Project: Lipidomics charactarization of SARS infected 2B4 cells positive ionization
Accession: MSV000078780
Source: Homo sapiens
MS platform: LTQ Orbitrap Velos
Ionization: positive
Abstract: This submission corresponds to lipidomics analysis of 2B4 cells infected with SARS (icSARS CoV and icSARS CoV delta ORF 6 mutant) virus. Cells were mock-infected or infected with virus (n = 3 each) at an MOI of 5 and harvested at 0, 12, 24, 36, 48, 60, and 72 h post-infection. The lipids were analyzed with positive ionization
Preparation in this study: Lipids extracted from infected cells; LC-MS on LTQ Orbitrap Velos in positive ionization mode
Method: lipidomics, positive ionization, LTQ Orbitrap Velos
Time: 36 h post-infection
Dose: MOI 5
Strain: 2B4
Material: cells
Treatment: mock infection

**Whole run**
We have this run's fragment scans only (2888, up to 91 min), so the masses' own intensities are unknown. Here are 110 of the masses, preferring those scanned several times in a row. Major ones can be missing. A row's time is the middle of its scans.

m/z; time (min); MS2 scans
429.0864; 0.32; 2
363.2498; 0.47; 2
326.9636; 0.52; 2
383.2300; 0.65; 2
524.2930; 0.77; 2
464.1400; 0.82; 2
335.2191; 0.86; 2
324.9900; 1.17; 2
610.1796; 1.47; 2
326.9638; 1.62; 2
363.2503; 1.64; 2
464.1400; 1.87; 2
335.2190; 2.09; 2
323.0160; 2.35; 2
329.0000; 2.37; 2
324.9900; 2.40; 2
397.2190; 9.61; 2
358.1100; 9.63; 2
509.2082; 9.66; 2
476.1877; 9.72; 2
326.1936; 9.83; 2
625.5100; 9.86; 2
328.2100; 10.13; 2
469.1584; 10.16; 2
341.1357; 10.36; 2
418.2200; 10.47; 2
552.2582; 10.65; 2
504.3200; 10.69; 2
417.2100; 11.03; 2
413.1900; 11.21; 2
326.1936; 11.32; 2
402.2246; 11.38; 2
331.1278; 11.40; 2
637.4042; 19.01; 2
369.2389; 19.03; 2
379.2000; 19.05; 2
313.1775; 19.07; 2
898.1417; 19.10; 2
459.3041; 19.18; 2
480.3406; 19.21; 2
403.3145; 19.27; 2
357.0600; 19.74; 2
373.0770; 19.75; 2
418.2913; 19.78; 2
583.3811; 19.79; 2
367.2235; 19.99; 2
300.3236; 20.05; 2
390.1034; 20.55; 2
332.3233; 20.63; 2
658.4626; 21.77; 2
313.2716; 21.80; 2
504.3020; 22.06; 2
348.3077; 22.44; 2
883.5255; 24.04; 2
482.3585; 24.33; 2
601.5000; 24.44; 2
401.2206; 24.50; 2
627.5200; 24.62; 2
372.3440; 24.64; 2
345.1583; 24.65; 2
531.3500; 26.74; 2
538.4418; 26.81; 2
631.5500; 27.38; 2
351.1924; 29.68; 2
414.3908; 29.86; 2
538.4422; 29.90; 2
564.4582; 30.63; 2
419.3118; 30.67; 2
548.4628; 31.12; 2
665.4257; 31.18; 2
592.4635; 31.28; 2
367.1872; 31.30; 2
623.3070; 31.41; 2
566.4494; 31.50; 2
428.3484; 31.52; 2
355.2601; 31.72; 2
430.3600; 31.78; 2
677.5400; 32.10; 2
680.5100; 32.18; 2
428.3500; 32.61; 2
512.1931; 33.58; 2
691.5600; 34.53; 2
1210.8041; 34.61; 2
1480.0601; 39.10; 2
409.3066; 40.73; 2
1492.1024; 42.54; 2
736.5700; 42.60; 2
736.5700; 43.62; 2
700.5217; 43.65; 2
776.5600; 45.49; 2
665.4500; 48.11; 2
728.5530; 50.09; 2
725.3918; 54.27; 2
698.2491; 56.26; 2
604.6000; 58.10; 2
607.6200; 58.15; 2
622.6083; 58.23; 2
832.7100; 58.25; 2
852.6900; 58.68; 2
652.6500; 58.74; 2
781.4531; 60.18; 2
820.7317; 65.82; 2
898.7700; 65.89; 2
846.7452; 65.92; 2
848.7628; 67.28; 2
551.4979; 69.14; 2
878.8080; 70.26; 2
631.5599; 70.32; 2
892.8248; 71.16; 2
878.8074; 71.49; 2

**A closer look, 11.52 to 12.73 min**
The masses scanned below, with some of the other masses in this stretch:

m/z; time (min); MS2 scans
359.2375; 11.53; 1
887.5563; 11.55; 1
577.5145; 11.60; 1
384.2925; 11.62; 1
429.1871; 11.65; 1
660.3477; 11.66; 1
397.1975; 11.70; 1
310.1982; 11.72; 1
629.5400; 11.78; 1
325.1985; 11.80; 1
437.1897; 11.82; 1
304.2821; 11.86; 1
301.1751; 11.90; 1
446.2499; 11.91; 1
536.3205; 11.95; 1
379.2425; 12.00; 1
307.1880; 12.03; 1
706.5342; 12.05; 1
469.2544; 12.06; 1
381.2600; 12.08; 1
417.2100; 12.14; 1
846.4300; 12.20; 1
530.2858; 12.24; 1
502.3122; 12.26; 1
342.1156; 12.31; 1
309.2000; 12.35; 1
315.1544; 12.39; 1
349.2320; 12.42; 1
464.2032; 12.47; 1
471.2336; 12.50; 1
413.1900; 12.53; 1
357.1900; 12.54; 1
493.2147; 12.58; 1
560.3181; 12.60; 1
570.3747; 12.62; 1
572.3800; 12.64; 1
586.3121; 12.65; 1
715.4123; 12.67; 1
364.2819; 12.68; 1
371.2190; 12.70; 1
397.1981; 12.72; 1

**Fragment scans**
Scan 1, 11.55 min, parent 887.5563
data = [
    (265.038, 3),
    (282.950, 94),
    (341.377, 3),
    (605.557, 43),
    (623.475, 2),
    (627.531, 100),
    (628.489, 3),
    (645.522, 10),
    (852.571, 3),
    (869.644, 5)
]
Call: Ion formula probably C47H84O13P+. Estimated probability 0.57.
Peak formulas, by exact mass:
- 605.557 C36H78O4P+
- 627.531 C41H71O4+

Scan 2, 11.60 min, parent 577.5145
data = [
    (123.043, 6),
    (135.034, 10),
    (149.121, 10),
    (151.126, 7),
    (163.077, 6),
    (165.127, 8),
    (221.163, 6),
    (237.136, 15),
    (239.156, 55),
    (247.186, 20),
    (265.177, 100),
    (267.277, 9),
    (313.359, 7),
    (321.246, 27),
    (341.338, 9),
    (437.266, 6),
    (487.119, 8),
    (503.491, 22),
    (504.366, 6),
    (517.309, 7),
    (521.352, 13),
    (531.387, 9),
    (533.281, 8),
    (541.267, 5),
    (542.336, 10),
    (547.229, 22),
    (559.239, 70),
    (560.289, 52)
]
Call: Ion formula probably C37H69O4+. This scan alone may not settle the call.

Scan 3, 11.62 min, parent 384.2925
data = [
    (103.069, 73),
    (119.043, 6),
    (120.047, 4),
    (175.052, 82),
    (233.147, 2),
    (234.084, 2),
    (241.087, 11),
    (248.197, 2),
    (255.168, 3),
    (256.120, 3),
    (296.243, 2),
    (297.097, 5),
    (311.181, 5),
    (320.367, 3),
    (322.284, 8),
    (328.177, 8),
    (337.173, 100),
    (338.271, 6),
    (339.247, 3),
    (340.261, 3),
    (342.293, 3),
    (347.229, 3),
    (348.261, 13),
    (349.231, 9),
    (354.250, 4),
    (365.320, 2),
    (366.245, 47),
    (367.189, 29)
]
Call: Composition C18H42NO7+; not identified further. This scan alone may not settle the call. Some main peaks are unassigned, so the spectrum may be mixed.

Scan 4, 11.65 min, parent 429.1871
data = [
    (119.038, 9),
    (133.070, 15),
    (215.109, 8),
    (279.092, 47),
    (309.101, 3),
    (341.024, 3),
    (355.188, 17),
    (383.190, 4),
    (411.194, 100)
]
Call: Ion formula probably C24H29O7+. This scan alone may not settle the call. Some main peaks are unassigned, so the spectrum may be mixed.

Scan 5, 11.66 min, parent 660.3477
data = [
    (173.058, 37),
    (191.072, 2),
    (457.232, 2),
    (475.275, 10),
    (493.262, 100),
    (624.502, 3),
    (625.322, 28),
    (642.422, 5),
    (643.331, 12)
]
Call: Composition C39H50NO8+; not identified further. This scan alone may not settle the call. Estimated probability 0.96.
Peak formulas, by exact mass:
- 173.058 C11H9O2+
- 493.262 C26H39NO8+•

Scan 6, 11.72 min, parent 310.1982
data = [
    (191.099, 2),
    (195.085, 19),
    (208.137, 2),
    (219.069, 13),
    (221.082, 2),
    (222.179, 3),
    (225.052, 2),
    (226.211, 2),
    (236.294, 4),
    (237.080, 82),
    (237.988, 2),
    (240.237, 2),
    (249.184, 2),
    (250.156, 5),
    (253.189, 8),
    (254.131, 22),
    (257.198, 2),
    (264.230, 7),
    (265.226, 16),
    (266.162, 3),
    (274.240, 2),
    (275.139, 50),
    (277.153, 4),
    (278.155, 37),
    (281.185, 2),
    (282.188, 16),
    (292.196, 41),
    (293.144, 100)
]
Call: Ion formula probably C17H28NO4+. This scan alone may not settle the call. Some main peaks are unassigned, so the spectrum may be mixed.

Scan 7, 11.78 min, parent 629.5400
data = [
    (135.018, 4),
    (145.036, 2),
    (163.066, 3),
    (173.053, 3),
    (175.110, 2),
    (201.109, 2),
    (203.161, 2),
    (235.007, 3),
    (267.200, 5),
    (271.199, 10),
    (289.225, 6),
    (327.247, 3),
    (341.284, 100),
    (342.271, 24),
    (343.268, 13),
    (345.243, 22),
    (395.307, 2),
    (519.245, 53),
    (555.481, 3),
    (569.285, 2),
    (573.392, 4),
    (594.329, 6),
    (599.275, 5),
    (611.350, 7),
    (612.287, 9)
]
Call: Ion formula probably C34H74N2NaO6+. This ion alone may not settle the call.

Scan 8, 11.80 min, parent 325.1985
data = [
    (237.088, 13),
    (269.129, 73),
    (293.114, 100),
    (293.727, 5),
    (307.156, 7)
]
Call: Ion formula probably C18H29O5+. This scan alone may not settle the call. Some main peaks are unassigned, so the spectrum may be mixed.

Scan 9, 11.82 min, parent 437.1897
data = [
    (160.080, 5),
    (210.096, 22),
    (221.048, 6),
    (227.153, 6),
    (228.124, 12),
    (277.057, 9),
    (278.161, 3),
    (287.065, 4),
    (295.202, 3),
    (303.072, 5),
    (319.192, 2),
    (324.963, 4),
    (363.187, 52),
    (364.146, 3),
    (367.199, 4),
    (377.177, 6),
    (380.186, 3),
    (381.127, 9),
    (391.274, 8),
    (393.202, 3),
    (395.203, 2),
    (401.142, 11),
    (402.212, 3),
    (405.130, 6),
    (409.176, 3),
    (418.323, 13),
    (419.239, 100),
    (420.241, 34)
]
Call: Ion formula probably C24H30NaO6+. This scan alone may not settle the call. Some main peaks are unassigned, so the spectrum may be mixed.

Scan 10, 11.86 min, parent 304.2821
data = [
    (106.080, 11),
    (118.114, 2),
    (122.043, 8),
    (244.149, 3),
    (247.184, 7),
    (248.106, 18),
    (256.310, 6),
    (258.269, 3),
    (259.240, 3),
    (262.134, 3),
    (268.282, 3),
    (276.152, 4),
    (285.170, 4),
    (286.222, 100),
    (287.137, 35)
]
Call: Ion formula probably C17H38NO3+. This scan alone may not settle the call. Some main peaks are unassigned, so the spectrum may be mixed.

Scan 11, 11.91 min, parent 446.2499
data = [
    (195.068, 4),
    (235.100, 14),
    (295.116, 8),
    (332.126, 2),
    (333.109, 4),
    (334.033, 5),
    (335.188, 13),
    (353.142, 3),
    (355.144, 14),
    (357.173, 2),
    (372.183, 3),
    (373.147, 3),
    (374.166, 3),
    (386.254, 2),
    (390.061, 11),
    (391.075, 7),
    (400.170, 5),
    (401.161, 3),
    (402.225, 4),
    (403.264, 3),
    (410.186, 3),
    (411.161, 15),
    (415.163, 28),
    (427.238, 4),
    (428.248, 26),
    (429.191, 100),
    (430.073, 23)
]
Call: Ion formula probably C25H36NO6+. This scan alone may not settle the call. Some main peaks are unassigned, so the spectrum may be mixed.

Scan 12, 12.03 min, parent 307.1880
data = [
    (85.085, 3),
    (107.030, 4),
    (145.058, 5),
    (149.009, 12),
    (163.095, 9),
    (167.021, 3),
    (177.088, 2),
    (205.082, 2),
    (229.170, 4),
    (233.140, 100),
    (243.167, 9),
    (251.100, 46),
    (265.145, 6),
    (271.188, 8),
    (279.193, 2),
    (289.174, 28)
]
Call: Composition C18H27O4+; not identified further. This scan alone may not settle the call. Some main peaks are unassigned, so the spectrum may be mixed.

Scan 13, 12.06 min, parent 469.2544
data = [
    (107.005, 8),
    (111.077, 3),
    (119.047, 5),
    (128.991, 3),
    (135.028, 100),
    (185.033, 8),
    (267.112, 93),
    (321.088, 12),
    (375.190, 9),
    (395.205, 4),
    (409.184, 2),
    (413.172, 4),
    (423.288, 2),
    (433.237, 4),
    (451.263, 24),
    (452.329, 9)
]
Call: Ion formula probably C28H37O6+. This scan alone may not settle the call. Some main peaks are unassigned, so the spectrum may be mixed.

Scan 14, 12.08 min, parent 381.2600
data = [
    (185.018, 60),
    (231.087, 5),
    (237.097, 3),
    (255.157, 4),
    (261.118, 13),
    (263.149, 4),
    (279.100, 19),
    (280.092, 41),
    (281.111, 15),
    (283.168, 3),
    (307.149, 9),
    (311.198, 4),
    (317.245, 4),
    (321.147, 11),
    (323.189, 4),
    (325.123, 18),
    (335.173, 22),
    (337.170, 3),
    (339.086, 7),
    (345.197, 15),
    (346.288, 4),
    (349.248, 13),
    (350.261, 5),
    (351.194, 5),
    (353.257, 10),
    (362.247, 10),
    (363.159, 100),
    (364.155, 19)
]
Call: Ion formula probably C22H37O5+. This ion alone may not settle the call. Some main peaks are unassigned, so the spectrum may be mixed.

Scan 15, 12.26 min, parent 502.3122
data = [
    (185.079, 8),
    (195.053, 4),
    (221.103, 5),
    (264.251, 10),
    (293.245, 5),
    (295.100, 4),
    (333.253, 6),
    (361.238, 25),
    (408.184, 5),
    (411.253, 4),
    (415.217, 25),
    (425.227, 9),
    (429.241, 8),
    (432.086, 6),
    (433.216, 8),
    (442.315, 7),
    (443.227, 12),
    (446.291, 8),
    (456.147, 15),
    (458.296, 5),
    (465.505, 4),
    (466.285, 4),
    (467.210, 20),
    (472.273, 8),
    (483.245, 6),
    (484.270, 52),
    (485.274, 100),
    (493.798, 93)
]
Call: Ion formula probably C29H44NO6+. This scan alone may not settle the call. Some main peaks are unassigned, so the spectrum may be mixed.

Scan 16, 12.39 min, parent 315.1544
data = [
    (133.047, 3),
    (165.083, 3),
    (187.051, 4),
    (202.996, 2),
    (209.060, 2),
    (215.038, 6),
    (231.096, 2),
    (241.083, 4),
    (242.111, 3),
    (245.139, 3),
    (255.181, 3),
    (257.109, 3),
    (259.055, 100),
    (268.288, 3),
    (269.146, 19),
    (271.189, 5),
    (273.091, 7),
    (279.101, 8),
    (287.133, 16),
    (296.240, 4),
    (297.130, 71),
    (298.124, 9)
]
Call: Ion formula probably C17H24NaO4+. This ion alone may not settle the call. Some main peaks are unassigned, so the spectrum may be mixed.

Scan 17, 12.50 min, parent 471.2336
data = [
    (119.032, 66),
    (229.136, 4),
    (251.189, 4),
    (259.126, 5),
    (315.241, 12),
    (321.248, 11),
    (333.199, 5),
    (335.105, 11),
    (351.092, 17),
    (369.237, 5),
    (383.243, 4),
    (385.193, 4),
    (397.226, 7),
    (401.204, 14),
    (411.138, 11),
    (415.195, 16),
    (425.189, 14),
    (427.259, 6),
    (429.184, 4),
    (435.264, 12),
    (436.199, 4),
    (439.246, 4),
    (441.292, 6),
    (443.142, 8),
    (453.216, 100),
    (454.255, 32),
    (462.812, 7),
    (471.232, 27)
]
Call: Ion formula probably C27H35O7+.

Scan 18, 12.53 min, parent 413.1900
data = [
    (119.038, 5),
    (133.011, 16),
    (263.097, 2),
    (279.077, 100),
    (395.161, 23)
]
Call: Ion formula probably C22H30NaO6+. This scan alone may not settle the call. Some main peaks are unassigned, so the spectrum may be mixed.

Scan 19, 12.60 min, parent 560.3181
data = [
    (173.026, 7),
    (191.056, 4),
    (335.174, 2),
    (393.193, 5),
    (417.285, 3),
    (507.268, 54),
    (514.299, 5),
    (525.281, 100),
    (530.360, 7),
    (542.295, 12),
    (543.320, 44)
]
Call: Ion formula probably C31H46NO8+. This scan alone may not settle the call.

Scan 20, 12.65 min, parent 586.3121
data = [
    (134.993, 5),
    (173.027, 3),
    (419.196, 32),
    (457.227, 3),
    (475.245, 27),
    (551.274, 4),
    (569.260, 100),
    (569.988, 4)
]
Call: Composition C36H44NO6+; not identified further. This scan alone may not settle the call. Some main peaks are unassigned, so the spectrum may be mixed.

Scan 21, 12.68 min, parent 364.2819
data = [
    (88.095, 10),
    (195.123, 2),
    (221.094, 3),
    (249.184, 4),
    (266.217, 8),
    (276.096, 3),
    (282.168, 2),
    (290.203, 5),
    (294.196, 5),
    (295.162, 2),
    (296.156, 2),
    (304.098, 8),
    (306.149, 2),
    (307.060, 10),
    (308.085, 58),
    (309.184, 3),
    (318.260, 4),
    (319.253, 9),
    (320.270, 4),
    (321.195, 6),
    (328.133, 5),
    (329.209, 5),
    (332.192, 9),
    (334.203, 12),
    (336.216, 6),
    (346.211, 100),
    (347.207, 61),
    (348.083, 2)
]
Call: Ion formula probably C22H38NO3+. Some main peaks are unassigned, so the spectrum may be mixed.

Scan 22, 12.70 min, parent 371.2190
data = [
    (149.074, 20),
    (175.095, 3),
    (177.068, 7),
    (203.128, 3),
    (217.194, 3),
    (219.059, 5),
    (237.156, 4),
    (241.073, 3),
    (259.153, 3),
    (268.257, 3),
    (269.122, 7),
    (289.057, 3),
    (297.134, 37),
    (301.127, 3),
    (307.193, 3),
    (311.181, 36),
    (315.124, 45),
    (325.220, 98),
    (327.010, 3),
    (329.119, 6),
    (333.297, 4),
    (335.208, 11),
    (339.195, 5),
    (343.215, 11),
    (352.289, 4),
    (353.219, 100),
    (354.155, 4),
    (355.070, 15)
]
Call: Composition C23H31O4+; not identified further. This scan alone may not settle the call. Some main peaks are unassigned, so the spectrum may be mixed.

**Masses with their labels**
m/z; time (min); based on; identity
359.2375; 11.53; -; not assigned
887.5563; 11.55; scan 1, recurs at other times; tentatively C47H84O13P+ (perhaps background, or a peak's tail)
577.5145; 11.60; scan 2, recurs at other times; tentatively C37H69O4+ (perhaps background, or a peak's tail)
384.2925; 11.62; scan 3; probably C18H42NO7+ (the spectrum may be mixed)
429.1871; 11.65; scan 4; tentatively C24H29O7+ (the spectrum may be mixed)
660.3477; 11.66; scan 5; probably C39H50NO8+
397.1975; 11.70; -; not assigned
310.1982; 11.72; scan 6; tentatively C17H28NO4+ (the spectrum may be mixed)
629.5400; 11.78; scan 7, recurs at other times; tentatively C34H74N2NaO6+ (perhaps background, or a peak's tail)
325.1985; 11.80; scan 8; tentatively C18H29O5+ (the spectrum may be mixed)
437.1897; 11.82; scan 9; tentatively C24H30NaO6+ (the spectrum may be mixed)
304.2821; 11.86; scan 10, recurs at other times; tentatively C17H38NO3+ (the spectrum may be mixed) (perhaps background, or a peak's tail)
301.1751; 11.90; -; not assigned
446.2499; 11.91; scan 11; tentatively C25H36NO6+ (the spectrum may be mixed)
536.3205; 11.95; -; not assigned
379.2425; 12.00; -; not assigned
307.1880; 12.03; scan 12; probably C18H27O4+ (the spectrum may be mixed)
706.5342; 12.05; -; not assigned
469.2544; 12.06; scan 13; tentatively C28H37O6+ (the spectrum may be mixed)
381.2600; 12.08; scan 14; tentatively C22H37O5+ (the spectrum may be mixed)
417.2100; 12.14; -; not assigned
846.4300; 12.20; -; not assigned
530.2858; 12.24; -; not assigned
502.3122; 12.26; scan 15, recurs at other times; tentatively C29H44NO6+ (the spectrum may be mixed) (perhaps background, or a peak's tail)
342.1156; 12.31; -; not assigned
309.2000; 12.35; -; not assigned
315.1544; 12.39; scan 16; tentatively C17H24NaO4+ (the spectrum may be mixed)
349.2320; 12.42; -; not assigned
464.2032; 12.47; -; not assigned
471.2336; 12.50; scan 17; tentatively C27H35O7+
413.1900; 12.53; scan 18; tentatively C22H30NaO6+ (the spectrum may be mixed)
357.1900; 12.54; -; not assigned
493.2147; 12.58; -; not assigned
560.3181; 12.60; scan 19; tentatively C31H46NO8+
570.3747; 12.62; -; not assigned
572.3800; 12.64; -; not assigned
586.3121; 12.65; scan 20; probably C36H44NO6+ (the spectrum may be mixed)
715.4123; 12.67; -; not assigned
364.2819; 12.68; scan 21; tentatively C22H38NO3+ (the spectrum may be mixed)
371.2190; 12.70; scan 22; probably C23H31O4+ (the spectrum may be mixed)
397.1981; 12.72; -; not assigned